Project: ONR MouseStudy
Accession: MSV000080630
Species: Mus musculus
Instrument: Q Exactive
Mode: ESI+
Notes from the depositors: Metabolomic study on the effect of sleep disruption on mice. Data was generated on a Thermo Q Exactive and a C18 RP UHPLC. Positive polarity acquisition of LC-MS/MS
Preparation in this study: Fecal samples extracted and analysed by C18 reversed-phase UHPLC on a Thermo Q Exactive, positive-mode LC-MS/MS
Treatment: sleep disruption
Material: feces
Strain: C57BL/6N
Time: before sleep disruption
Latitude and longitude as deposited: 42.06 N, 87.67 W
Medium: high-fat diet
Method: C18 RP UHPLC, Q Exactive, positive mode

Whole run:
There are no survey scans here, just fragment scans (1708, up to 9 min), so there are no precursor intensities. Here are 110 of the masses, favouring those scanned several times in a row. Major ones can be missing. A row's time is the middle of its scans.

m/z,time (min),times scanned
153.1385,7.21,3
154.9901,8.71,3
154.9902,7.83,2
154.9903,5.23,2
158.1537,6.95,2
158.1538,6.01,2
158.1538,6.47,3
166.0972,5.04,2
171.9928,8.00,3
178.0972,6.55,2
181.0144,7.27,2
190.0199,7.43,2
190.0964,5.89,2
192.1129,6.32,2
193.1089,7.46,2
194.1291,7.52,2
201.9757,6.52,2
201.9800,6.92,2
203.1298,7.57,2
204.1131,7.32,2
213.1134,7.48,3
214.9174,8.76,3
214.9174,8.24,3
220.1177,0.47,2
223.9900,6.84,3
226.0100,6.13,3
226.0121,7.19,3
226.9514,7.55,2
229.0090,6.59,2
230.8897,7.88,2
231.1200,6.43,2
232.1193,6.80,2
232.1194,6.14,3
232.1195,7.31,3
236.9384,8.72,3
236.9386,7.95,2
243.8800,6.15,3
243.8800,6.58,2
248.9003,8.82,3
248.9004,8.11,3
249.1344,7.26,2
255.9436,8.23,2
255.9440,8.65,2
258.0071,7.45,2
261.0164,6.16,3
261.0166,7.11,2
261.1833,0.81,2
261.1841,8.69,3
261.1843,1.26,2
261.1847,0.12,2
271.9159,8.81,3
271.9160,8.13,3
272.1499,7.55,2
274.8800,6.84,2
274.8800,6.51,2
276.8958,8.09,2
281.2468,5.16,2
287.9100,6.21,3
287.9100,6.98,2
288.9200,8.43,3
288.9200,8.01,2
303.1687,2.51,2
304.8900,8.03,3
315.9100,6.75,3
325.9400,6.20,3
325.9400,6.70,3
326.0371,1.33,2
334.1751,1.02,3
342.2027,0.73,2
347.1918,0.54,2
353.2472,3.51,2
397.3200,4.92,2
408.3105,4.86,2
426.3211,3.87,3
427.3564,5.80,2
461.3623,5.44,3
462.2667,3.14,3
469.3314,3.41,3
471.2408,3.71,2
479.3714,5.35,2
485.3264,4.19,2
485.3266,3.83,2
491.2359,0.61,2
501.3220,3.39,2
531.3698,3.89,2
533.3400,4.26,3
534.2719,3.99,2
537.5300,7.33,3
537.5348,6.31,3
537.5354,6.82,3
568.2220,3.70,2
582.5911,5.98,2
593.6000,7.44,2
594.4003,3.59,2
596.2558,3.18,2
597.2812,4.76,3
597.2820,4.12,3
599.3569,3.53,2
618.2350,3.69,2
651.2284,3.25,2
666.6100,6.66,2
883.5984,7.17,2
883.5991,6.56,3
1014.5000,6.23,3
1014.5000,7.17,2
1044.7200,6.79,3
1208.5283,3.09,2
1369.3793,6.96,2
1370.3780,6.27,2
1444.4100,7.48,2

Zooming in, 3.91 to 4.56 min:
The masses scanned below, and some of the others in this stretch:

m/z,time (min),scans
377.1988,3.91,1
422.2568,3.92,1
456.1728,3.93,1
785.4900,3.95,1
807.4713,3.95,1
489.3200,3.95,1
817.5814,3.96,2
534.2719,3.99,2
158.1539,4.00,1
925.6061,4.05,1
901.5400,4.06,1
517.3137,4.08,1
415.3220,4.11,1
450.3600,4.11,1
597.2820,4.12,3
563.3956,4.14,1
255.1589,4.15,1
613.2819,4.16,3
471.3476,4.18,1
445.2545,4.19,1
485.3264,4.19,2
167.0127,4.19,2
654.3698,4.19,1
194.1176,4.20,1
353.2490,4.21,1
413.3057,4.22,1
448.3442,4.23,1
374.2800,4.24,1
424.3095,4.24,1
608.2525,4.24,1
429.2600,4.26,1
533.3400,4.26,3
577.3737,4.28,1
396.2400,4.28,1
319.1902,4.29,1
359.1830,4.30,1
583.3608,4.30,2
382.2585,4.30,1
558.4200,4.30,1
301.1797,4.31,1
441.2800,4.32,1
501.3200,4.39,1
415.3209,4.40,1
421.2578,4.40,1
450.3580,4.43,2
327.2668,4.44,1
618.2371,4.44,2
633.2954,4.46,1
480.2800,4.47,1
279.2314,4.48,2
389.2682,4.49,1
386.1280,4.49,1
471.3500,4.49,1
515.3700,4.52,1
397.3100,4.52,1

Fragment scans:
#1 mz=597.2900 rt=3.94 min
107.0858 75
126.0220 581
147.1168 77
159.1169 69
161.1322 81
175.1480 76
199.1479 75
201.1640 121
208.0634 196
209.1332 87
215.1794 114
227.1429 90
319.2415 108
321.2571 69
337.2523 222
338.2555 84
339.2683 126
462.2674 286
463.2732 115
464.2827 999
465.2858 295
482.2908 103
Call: Tentatively Taurochenodeoxycholic acid 3-sulfate, CC(CCC(=O)NCCS(=O)(=O)O)C1CCC2C3C(O)CC4CC(OS(=O)(=O)O)CCC4(C)C3CCC12C or a related isomer (C26H45NO9S2, [M+NH4]+).
Assigned peaks: 107.0858 = C8H11+ | 126.0220 = C2H8NO3S+ | 147.1168 = C11H15+ | 159.1169 = C12H15+ | 161.1322 = C12H17+ | 175.1480 = C13H19+ | 199.1479 = C15H19+ | 201.1640 = C15H21+ | 208.0634 = C7H14NO4S+ | 215.1794 = C16H23+ | 227.1429 = C16H19O+ | 339.2683 = C24H35O+ | 464.2827 = C22H42NO9+ loss of C4H7NS2
Structure candidates for C26H45NO9S2 [M+NH4]+, most likely first: Taurochenodeoxycholic acid 3-sulfate, CC(CCC(=O)NCCS(=O)(=O)O)C1CCC2C3C(O)CC4CC(OS(=O)(=O)O)CCC4(C)C3CCC12C 0.18 | Taurochenodeoxycholic acid 7-sulfate, CC(CCC(=O)NCCS(=O)(=O)O)C1CCC2C3C(OS(=O)(=O)O)CC4CC(O)CCC4(C)C3CCC12C 0.04 | other 0.78

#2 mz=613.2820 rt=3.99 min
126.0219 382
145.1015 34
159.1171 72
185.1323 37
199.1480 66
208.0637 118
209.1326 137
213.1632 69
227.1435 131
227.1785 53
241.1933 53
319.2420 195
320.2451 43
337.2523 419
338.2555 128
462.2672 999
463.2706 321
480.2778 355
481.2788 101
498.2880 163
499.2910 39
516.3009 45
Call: Tentatively 3-Sulfocholyltaurine, CC(CCC(=O)NCCS(=O)(=O)O)C1CCC2C3C(O)CC4CC(OS(=O)(=O)O)CCC4(C)C3CC(O)C12C or a related isomer (C26H45NO10S2, [M+NH4]+). Class: Steroids and steroid derivatives.
Assigned peaks: 126.0219 = C2H8NO3S+ | 159.1171 = C12H15+ | 199.1480 = C15H19+ | 208.0637 = C7H14NO4S+ | 213.1632 = C16H21+ | 227.1435 = C16H19O+ | 227.1785 = C17H23+ | 462.2672 = C22H40NO9+ loss of C4H9NOS2 | 516.3009 = C26H46NO7S+ loss of H3NO3S
Structure candidates for C26H45NO10S2 [M+NH4]+, most likely first: 3-Sulfocholyltaurine, CC(CCC(=O)NCCS(=O)(=O)O)C1CCC2C3C(O)CC4CC(OS(=O)(=O)O)CCC4(C)C3CC(O)C12C 0.28 | CC(CCC(=O)NCCS(=O)(=O)O)C1CCC2C3C(OS(=O)(=O)O)CC4CC(O)CCC4(C)C3CC(O)C12C 0.14 | CC(CCC(=O)NCCS(=O)(=O)O)C1CCC2C3C(O)CC4CC(O)CCC4(C)C3CC(OS(=O)(=O)O)C12C (in silico) 0.03 | other 0.55

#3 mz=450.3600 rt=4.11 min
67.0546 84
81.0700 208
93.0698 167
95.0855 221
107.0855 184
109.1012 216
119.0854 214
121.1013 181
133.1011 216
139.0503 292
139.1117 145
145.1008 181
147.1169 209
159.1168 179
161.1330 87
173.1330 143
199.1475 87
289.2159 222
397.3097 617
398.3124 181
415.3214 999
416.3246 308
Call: Tentative composition C27H48NO4+.
Assigned peaks: 67.0546 = C5H7+ | 81.0700 = C6H9+ | 93.0698 = C7H9+ | 95.0855 = C7H11+ | 107.0855 = C8H11+ | 109.1012 = C8H13+ | 119.0854 = C9H11+ | 121.1013 = C9H13+ | 133.1011 = C10H13+ | 139.1117 = C9H15O+ | 145.1008 = C11H13+ | 147.1169 = C11H15+ | 159.1168 = C12H15+ | 161.1330 = C12H17+ | 173.1330 = C13H17+ | 199.1475 = C15H19+ | 289.2159 = C19H29O2+ loss of C8H19NO2 | 397.3097 = C27H41O2+ loss of 2 H2O + NH3 | 415.3214 = C27H43O3+ loss of H2O + NH3
Structure candidates for C27H44O4 [M+NH4]+, most likely first: Calcitetrol, C=C1C(=CC=C2CCCC3(C)C2CCC3C(C)CCC(O)C(C)(C)O)CC(O)CC1O 0.10 | 1-alpha-25,26-dihydroxy-vitamin D3, C=C1C(=CC=C2CCCC3(C)C2CCC3C(C)CCCC(C)(O)CO)CC(O)CC1O 0.04 | other 0.86

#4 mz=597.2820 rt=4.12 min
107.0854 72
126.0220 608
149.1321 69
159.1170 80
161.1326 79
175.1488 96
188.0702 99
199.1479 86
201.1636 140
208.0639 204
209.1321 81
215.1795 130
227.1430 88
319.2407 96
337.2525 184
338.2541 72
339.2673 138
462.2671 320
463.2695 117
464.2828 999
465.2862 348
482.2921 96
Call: By mass alone: 161.1326 C12H17+, 159.1170 C12H15+, 149.1321 C11H17+, 107.0854 C8H11+.

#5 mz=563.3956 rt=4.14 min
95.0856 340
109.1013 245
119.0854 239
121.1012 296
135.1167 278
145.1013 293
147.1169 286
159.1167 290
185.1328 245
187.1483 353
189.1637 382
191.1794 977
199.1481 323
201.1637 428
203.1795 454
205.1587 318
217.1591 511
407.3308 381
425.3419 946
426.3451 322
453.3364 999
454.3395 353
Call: Likely formula C33H54O7 ([M+H]+, ion C33H55O7+).
Assigned peaks: 95.0856 = C7H11+ | 109.1013 = C8H13+ | 119.0854 = C9H11+ | 121.1012 = C9H13+ | 135.1167 = C10H15+ | 145.1013 = C11H13+ | 147.1169 = C11H15+ | 159.1167 = C12H15+ | 185.1328 = C14H17+ | 187.1483 = C14H19+ | 189.1637 = C14H21+ | 191.1794 = C14H23+ | 199.1481 = C15H19+ | 201.1637 = C15H21+ | 203.1795 = C15H23+ | 205.1587 = C14H21O+ | 217.1591 = C15H21O+ | 425.3419 = C29H45O2+ loss of C4H10O5 | 453.3364 = C30H45O3+

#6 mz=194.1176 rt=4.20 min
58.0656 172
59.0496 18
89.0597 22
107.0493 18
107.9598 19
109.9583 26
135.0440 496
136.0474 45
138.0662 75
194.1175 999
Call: Likely formula C11H16NO2 ([M]+, ion C11H16NO2+).
Assigned peaks: 58.0656 = C3H8N+ loss of C8H8O2 | 135.0440 = C8H7O2+ loss of C3H9N | 194.1175 = precursor
Structure candidates for C11H16NO2 [M]+, most likely first: (4-carboxyphenyl)methyl-trimethylazanium, C[N+](C)(C)Cc1ccc(C(=O)O)cc1 0.56 | (3-carboxyphenyl)methyl-trimethylazanium, C[N+](C)(C)Cc1cccc(C(=O)O)c1 0.06 | other 0.38

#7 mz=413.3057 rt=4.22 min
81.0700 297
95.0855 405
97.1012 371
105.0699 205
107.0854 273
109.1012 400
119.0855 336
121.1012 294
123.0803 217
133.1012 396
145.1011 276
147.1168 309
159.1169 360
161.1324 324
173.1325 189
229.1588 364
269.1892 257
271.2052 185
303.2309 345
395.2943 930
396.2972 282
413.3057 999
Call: Level 3: related to the [M+H-2H2O]+ ion of 3-Dehydrocholic acid, CC(CCC(=O)O)C1CCC2C3C(O)CC4CC(=O)CCC4(C)C3CC(O)C12C, with +C3H6 (+42.0470 Da). That gives C27H41O3+. The scaffold is a hypothesis.
Assigned peaks: 95.0855 = C7H11+ | 105.0699 = C8H9+ | 107.0854 = C8H11+ | 109.1012 = C8H13+ | 119.0855 = C9H11+ | 121.1012 = C9H13+ | 123.0803 = C8H11O+ | 133.1012 = C10H13+ | 145.1011 = C11H13+ | 147.1168 = C11H15+ | 159.1169 = C12H15+ | 161.1324 = C12H17+ | 173.1325 = C13H17+ | 229.1588 = C16H21O+ loss of C11H20O2 | 271.2052 = C19H27O+ loss of C8H14O2 | 303.2309 = C20H31O2+ loss of C7H10O | 395.2943 = C27H39O2+ loss of H2O | 413.3057 = precursor

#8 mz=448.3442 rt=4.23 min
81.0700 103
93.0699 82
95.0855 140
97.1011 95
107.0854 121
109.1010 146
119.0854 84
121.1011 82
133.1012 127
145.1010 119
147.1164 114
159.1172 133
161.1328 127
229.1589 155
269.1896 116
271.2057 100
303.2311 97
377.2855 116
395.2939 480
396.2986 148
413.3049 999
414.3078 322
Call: Tentatively CC(CCCC(C)C1CCC2C3C(O)CC4=CC(=O)CCC4(C)C3CCC12C)C(=O)O or a related isomer (C27H42O4, [M+NH4]+). Class: Steroids and steroid derivatives.
Assigned peaks: 81.0700 = C6H9+ | 93.0699 = C7H9+ | 95.0855 = C7H11+ | 97.1011 = C7H13+ | 107.0854 = C8H11+ | 109.1010 = C8H13+ | 119.0854 = C9H11+ | 121.1011 = C9H13+ | 133.1012 = C10H13+ | 145.1010 = C11H13+ | 147.1164 = C11H15+ | 159.1172 = C12H15+ | 161.1328 = C12H17+ | 229.1589 = C16H21O+ | 271.2057 = C19H27O+ loss of C8H19NO3 | 303.2311 = C20H31O2+ loss of C7H15NO2 | 377.2855 = C27H37O+ | 395.2939 = C27H39O2+ loss of 2 H2O + NH3 | 413.3049 = C27H41O3+ loss of H2O + NH3
Structure candidates for C27H42O4 [M+NH4]+, most likely first: CC(CCCC(C)C1CCC2C3C(O)CC4=CC(=O)CCC4(C)C3CCC12C)C(=O)O 0.28 | other 0.72

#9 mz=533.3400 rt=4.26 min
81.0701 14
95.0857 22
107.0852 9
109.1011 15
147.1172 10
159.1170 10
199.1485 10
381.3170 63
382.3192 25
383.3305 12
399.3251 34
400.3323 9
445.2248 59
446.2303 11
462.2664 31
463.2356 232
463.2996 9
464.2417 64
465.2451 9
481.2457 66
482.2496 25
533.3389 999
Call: By mass alone: 109.1011 C8H13+, 95.0857 C7H11+, 81.0701 C6H9+.

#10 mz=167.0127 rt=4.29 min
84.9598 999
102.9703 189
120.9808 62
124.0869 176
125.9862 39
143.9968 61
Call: Probably not a sample metabolite as such: calcium adduct ion, CaC5H7N2O2+.

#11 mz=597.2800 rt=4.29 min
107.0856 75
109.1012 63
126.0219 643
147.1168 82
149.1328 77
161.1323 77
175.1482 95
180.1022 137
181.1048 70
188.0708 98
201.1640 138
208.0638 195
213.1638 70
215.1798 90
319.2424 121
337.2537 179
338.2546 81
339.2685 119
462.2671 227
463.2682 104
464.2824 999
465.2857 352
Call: By mass alone: 161.1323 C12H17+, 149.1328 C11H17+, 147.1168 C11H15+, 109.1012 C8H13+, 107.0856 C8H11+.

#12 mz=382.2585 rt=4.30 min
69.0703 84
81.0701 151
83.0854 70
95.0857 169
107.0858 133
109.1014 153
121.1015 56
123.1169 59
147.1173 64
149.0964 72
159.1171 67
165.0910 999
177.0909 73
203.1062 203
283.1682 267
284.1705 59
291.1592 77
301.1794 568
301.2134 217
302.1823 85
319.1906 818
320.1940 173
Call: Likely formula C21H32O5 ([M+NH4]+, ion C21H36NO5+). Class: Benzopyrans.
Assigned peaks: 69.0703 = C5H9+ | 81.0701 = C6H9+ | 83.0854 = C6H11+ | 95.0857 = C7H11+ | 107.0858 = C8H11+ | 109.1014 = C8H13+ | 121.1015 = C9H13+ | 123.1169 = C9H15+ | 147.1173 = C11H15+ | 149.0964 = C10H13O+ | 159.1171 = C12H15+ | 165.0910 = C10H13O2+ | 177.0909 = C11H13O2+ | 203.1062 = C13H15O2+ | 283.1682 = C19H23O2+ | 301.1794 = C19H25O3+ | 319.1906 = C19H27O4+

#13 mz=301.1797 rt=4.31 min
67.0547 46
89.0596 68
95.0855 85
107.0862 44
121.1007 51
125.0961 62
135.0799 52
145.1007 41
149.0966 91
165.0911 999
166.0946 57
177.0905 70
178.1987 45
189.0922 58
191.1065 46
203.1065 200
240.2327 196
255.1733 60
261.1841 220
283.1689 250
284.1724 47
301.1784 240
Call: Composition C19H25O3+; not identified further.
Assigned peaks: 67.0547 = C5H7+ | 95.0855 = C7H11+ | 107.0862 = C8H11+ loss of C11H14O3 | 121.1007 = C9H13+ loss of C10H12O3 | 125.0961 = C8H13O+ loss of C11H12O2 | 135.0799 = C9H11O+ loss of C10H14O2 | 145.1007 = C11H13+ loss of C8H12O3 | 149.0966 = C10H13O+ loss of C9H12O2 | 165.0911 = C10H13O2+ loss of C9H12O | 177.0905 = C11H13O2+ loss of C8H12O | 189.0922 = C12H13O2+ loss of C7H12O | 191.1065 = C12H15O2+ loss of C7H10O | 203.1065 = C13H15O2+ loss of C6H10O | 255.1733 = C18H23O+ loss of CH2O2 | 283.1689 = C19H23O2+ loss of H2O | 301.1784 = precursor

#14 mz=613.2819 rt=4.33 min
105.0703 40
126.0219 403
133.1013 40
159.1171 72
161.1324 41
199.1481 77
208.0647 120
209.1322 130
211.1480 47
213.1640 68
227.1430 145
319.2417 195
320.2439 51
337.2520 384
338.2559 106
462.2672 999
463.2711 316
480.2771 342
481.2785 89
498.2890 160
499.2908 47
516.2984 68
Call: Tentatively 3-Sulfocholyltaurine, CC(CCC(=O)NCCS(=O)(=O)O)C1CCC2C3C(O)CC4CC(OS(=O)(=O)O)CCC4(C)C3CC(O)C12C or a related isomer (C26H45NO10S2, [M+NH4]+). Class: Steroids and steroid derivatives.
Assigned peaks: 105.0703 = C8H9+ | 126.0219 = C2H8NO3S+ | 133.1013 = C10H13+ | 159.1171 = C12H15+ | 161.1324 = C12H17+ | 199.1481 = C15H19+ | 208.0647 = C7H14NO4S+ | 211.1480 = C16H19+ | 213.1640 = C16H21+ | 227.1430 = C16H19O+ | 462.2672 = C22H40NO9+ loss of C4H9NOS2 | 480.2771 = C22H42NO10+ loss of C4H7NS2 | 498.2890 = C23H48NO6S2+ loss of C3HNO4 | 516.2984 = C26H46NO7S+ loss of H3NO3S
Structure candidates for C26H45NO10S2 [M+NH4]+, most likely first: 3-Sulfocholyltaurine, CC(CCC(=O)NCCS(=O)(=O)O)C1CCC2C3C(O)CC4CC(OS(=O)(=O)O)CCC4(C)C3CC(O)C12C 0.28 | CC(CCC(=O)NCCS(=O)(=O)O)C1CCC2C3C(OS(=O)(=O)O)CC4CC(O)CCC4(C)C3CC(O)C12C 0.14 | CC(CCC(=O)NCCS(=O)(=O)O)C1CCC2C3C(O)CC4CC(O)CCC4(C)C3CC(OS(=O)(=O)O)C12C (in silico) 0.03 | other 0.55

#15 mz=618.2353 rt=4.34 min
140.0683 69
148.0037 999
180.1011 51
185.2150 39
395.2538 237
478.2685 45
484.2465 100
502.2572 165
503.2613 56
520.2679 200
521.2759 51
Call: Tentatively 3-Sulfocholyltaurine, CC(CCC(=O)NCCS(=O)(=O)O)C1CCC2C3C(O)CC4CC(OS(=O)(=O)O)CCC4(C)C3CC(O)C12C or a related isomer (C26H45NO10S2, [M+Na]+). Class: Steroids and steroid derivatives.
Assigned peaks: 140.0683 = C5H11NNaO2+ | 180.1011 = C10H14NO2+ | 478.2685 = C23H44NO5S2+ loss of C3HNaO5 | 521.2759 = C25H45O9S+ loss of CNNaOS
Structure candidates for C26H45NO10S2 [M+Na]+, most likely first: 3-Sulfocholyltaurine, CC(CCC(=O)NCCS(=O)(=O)O)C1CCC2C3C(O)CC4CC(OS(=O)(=O)O)CCC4(C)C3CC(O)C12C 0.14 | CC(CCC(=O)NCCS(=O)(=O)O)C1CCC2C3C(OS(=O)(=O)O)CC4CC(O)CCC4(C)C3CC(O)C12C 0.09 | CC(CCC(=O)NCCS(=O)(=O)O)C1CCC2C3C(OS(=O)(=O)O)C(O)C4CC(O)CCC4(C)C3CCC12C 0.07 | other 0.70

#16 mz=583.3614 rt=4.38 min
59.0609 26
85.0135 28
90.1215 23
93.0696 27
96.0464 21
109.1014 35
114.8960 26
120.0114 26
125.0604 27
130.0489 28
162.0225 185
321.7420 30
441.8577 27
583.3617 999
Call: Tentative composition C33H52NaO7+. Another ion of the same compound would help confirm this.

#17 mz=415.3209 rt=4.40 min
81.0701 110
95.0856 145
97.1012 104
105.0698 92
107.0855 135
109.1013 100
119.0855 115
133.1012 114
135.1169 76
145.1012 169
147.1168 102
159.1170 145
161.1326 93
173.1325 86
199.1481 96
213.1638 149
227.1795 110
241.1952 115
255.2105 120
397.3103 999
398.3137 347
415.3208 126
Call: Composition C27H43O3+; not identified further. Class: Steroids and steroid derivatives.
Assigned peaks: 81.0701 = C6H9+ | 95.0856 = C7H11+ | 97.1012 = C7H13+ | 105.0698 = C8H9+ | 107.0855 = C8H11+ | 109.1013 = C8H13+ | 119.0855 = C9H11+ | 133.1012 = C10H13+ | 135.1169 = C10H15+ | 145.1012 = C11H13+ | 147.1168 = C11H15+ | 159.1170 = C12H15+ | 161.1326 = C12H17+ | 173.1325 = C13H17+ | 199.1481 = C15H19+ | 213.1638 = C16H21+ | 227.1795 = C17H23+ loss of C10H20O3 | 241.1952 = C18H25+ loss of C9H18O3 | 255.2105 = C19H27+ loss of C8H16O3 | 397.3103 = C27H41O2+ loss of H2O | 415.3208 = precursor

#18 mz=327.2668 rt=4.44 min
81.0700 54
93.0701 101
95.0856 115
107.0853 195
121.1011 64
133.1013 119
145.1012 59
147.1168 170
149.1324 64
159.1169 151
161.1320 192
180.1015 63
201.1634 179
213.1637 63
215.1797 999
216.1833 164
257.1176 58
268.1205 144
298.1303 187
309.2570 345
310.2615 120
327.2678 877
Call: Composition C23H35O+; not identified further. Class: Steroids and steroid derivatives.
Assigned peaks: 81.0700 = C6H9+ | 93.0701 = C7H9+ | 95.0856 = C7H11+ | 107.0853 = C8H11+ | 121.1011 = C9H13+ | 133.1013 = C10H13+ loss of C13H22O | 145.1012 = C11H13+ loss of C12H22O | 147.1168 = C11H15+ loss of C12H20O | 149.1324 = C11H17+ loss of C12H18O | 159.1169 = C12H15+ loss of C11H20O | 161.1320 = C12H17+ loss of C11H18O | 201.1634 = C15H21+ loss of C8H14O | 213.1637 = C16H21+ loss of C7H14O | 215.1797 = C16H23+ loss of C7H12O | 309.2570 = C23H33+ loss of H2O | 327.2678 = precursor
Structure candidates for C23H34O [M+H]+, most likely first: C=C1C=CCC23CCC4C(CCC5CC(O)CCC54C)C2CCC13 0.07 | C#CC(C)C1CCC2C3CC=C4CC(O)CCC4(C)C3CCC12C 0.06 | CC1CC(O)CC2CCC3=C4CCC5CCCCC5C4=CCC3C12 0.03 | other 0.84

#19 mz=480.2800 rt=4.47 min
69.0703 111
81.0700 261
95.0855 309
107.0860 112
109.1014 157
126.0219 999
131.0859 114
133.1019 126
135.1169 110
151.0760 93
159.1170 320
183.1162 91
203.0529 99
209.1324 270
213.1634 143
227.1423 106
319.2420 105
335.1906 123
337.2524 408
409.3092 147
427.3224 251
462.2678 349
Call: Tentative composition C26H42NO5S+. Class: Steroids and steroid derivatives.
Assigned peaks: 69.0703 = C5H9+ | 81.0700 = C6H9+ | 95.0855 = C7H11+ | 107.0860 = C8H11+ | 109.1014 = C8H13+ | 126.0219 = C2H8NO3S+ | 131.0859 = C10H11+ | 133.1019 = C10H13+ | 135.1169 = C10H15+ | 151.0760 = C9H11O2+ | 159.1170 = C12H15+ | 183.1162 = C14H15+ | 203.0529 = C12H11OS+ | 209.1324 = C16H17+ | 213.1634 = C16H21+ | 227.1423 = C16H19O+ | 319.2420 = C24H31+ | 335.1906 = C16H31O5S+ loss of C10H11N | 337.2524 = C24H33O+ | 462.2678 = C26H40NO4S+ loss of H2O

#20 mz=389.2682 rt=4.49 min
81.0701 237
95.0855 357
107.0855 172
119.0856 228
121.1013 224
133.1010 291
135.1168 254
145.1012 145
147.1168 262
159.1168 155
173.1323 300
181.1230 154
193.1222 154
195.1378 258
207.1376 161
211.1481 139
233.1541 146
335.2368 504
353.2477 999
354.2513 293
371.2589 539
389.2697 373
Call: Composition C24H37O4+; not identified further. Class: Steroids and steroid derivatives.
Assigned peaks: 81.0701 = C6H9+ | 95.0855 = C7H11+ | 107.0855 = C8H11+ | 119.0856 = C9H11+ | 121.1013 = C9H13+ | 133.1010 = C10H13+ | 135.1168 = C10H15+ | 145.1012 = C11H13+ | 147.1168 = C11H15+ | 159.1168 = C12H15+ | 173.1323 = C13H17+ | 181.1230 = C11H17O2+ | 193.1222 = C12H17O2+ loss of C12H20O2 | 195.1378 = C12H19O2+ loss of C12H18O2 | 207.1376 = C13H19O2+ loss of C11H18O2 | 211.1481 = C16H19+ loss of C8H18O4 | 233.1541 = C15H21O2+ loss of C9H16O2 | 335.2368 = C24H31O+ loss of 3 H2O | 353.2477 = C24H33O2+ loss of 2 H2O | 371.2589 = C24H35O3+ loss of H2O | 389.2697 = precursor

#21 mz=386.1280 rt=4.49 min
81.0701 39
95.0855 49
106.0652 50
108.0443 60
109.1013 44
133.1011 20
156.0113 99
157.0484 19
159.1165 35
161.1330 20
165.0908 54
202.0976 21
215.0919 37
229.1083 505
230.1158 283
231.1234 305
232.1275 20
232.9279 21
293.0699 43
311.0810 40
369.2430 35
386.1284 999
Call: Likely formula C18H19N5O3S ([M+H]+, ion C18H20N5O3S+). Class: Benzene and substituted derivatives.
Assigned peaks: 81.0701 = C6H9+ | 95.0855 = C7H11+ | 106.0652 = C7H8N+ | 108.0443 = C6H6NO+ | 109.1013 = C8H13+ | 156.0113 = C6H6NO2S+ | 159.1165 = C12H15+ | 165.0908 = C10H13O2+ | 202.0976 = C11H12N3O+ loss of C7H8N2O2S | 215.0919 = C11H11N4O+ loss of C7H9NO2S | 229.1083 = C12H13N4O+ loss of C6H7NO2S | 230.1158 = C12H14N4O+• | 231.1234 = C12H15N4O+ loss of C6H5NO2S | 293.0699 = C12H13N4O3S+ loss of C6H7N | 386.1284 = precursor
Structure candidates for C18H19N5O3S [M+H]+, most likely first: Nc1ccc(S(=O)(=O)Nc2nc3ccccc3nc2N2CCOCC2)cc1 0.11 | other 0.89

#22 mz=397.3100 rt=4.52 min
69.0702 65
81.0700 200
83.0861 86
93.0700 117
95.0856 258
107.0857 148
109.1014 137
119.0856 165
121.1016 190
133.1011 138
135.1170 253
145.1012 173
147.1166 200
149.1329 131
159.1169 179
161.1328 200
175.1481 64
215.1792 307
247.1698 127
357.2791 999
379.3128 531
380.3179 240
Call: Composition C27H41O2+; not identified further.
Assigned peaks: 69.0702 = C5H9+ | 81.0700 = C6H9+ | 83.0861 = C6H11+ | 93.0700 = C7H9+ | 95.0856 = C7H11+ | 107.0857 = C8H11+ | 109.1014 = C8H13+ | 119.0856 = C9H11+ | 121.1016 = C9H13+ | 133.1011 = C10H13+ | 135.1170 = C10H15+ | 145.1012 = C11H13+ | 147.1166 = C11H15+ | 149.1329 = C11H17+ | 159.1169 = C12H15+ | 161.1328 = C12H17+ | 175.1481 = C13H19+ | 215.1792 = C16H23+ loss of C11H18O2 | 247.1698 = C16H23O2+ loss of C11H18 | 357.2791 = C24H37O2+ loss of C3H4

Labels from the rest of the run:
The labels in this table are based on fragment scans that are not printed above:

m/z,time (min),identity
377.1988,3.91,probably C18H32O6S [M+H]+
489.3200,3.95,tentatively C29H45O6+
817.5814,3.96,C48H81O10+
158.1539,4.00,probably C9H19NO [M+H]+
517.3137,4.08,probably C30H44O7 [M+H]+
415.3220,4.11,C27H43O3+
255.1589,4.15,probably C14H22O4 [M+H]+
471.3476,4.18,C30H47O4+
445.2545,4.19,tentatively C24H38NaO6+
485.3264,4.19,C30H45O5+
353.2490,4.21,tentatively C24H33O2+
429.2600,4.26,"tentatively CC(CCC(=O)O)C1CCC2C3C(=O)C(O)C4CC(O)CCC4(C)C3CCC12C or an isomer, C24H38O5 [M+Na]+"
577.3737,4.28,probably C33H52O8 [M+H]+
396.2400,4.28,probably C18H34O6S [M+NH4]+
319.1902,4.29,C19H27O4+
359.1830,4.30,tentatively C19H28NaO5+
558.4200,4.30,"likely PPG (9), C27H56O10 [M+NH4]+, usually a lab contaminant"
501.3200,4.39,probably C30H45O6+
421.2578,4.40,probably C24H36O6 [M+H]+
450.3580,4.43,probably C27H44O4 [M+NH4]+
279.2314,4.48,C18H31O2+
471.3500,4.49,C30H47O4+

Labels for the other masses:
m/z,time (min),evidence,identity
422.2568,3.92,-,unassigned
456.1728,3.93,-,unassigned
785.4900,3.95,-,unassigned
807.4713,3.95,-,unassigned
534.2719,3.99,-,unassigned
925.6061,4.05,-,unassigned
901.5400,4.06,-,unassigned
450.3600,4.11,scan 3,tentatively C27H48NO4+
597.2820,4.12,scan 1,"tentatively Taurochenodeoxycholic acid 3-sulfate or an isomer, C26H45NO9S2 [M+NH4]+"
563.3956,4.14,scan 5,probably C33H54O7 [M+H]+
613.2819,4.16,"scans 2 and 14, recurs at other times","tentatively 3-Sulfocholyltaurine or an isomer, C26H45NO10S2 [M+NH4]+ (perhaps background, or a peak's tail)"
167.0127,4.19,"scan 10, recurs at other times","probably a calcium adduct ion (perhaps background, or a peak's tail)"
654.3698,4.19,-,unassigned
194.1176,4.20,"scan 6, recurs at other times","probably C11H16NO2 [M]+ (perhaps background, or a peak's tail)"
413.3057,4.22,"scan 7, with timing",probably [M+H-H2O]+ of the molecule that gives 448.3442 (C27H42O4)
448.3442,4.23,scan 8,"tentatively CC(CCCC(C)C1CCC2C3C(O)CC4=CC(=O)CCC4(C)C3CCC12C)C(=O)O or an isomer, C27H42O4 [M+NH4]+"
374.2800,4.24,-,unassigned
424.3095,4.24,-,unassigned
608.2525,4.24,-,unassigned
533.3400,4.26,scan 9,unassigned
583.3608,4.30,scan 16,tentatively C33H52NaO7+
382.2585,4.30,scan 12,probably C21H32O5 [M+NH4]+
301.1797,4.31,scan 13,C19H25O3+
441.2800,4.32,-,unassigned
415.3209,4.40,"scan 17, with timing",probably [M+H-H2O]+ of the molecule that gives 450.3580 (C27H44O4)
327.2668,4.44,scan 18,C23H35O+
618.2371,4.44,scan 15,"tentatively 3-Sulfocholyltaurine or an isomer, C26H45NO10S2 [M+Na]+"
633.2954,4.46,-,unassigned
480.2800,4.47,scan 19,tentatively C26H42NO5S+
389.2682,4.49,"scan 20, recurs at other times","C24H37O4+ (perhaps background, or a peak's tail)"
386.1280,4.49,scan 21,probably C18H19N5O3S [M+H]+
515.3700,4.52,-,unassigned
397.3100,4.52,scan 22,C27H41O2+

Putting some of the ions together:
- At 4.23 min, 2 masses probably come from one molecule, tentatively CC(CCCC(C)C1CCC2C3C(O)CC4=CC(=O)CCC4(C)C3CCC12C)C(=O)O or an isomer (C27H42O4): 448.3442 [M+NH4]+ and 413.3057 [M+H-H2O]+.
- At 4.43 min, 2 masses probably come from one molecule, C27H44O4: 450.3580 [M+NH4]+ and 415.3209 [M+H-H2O]+.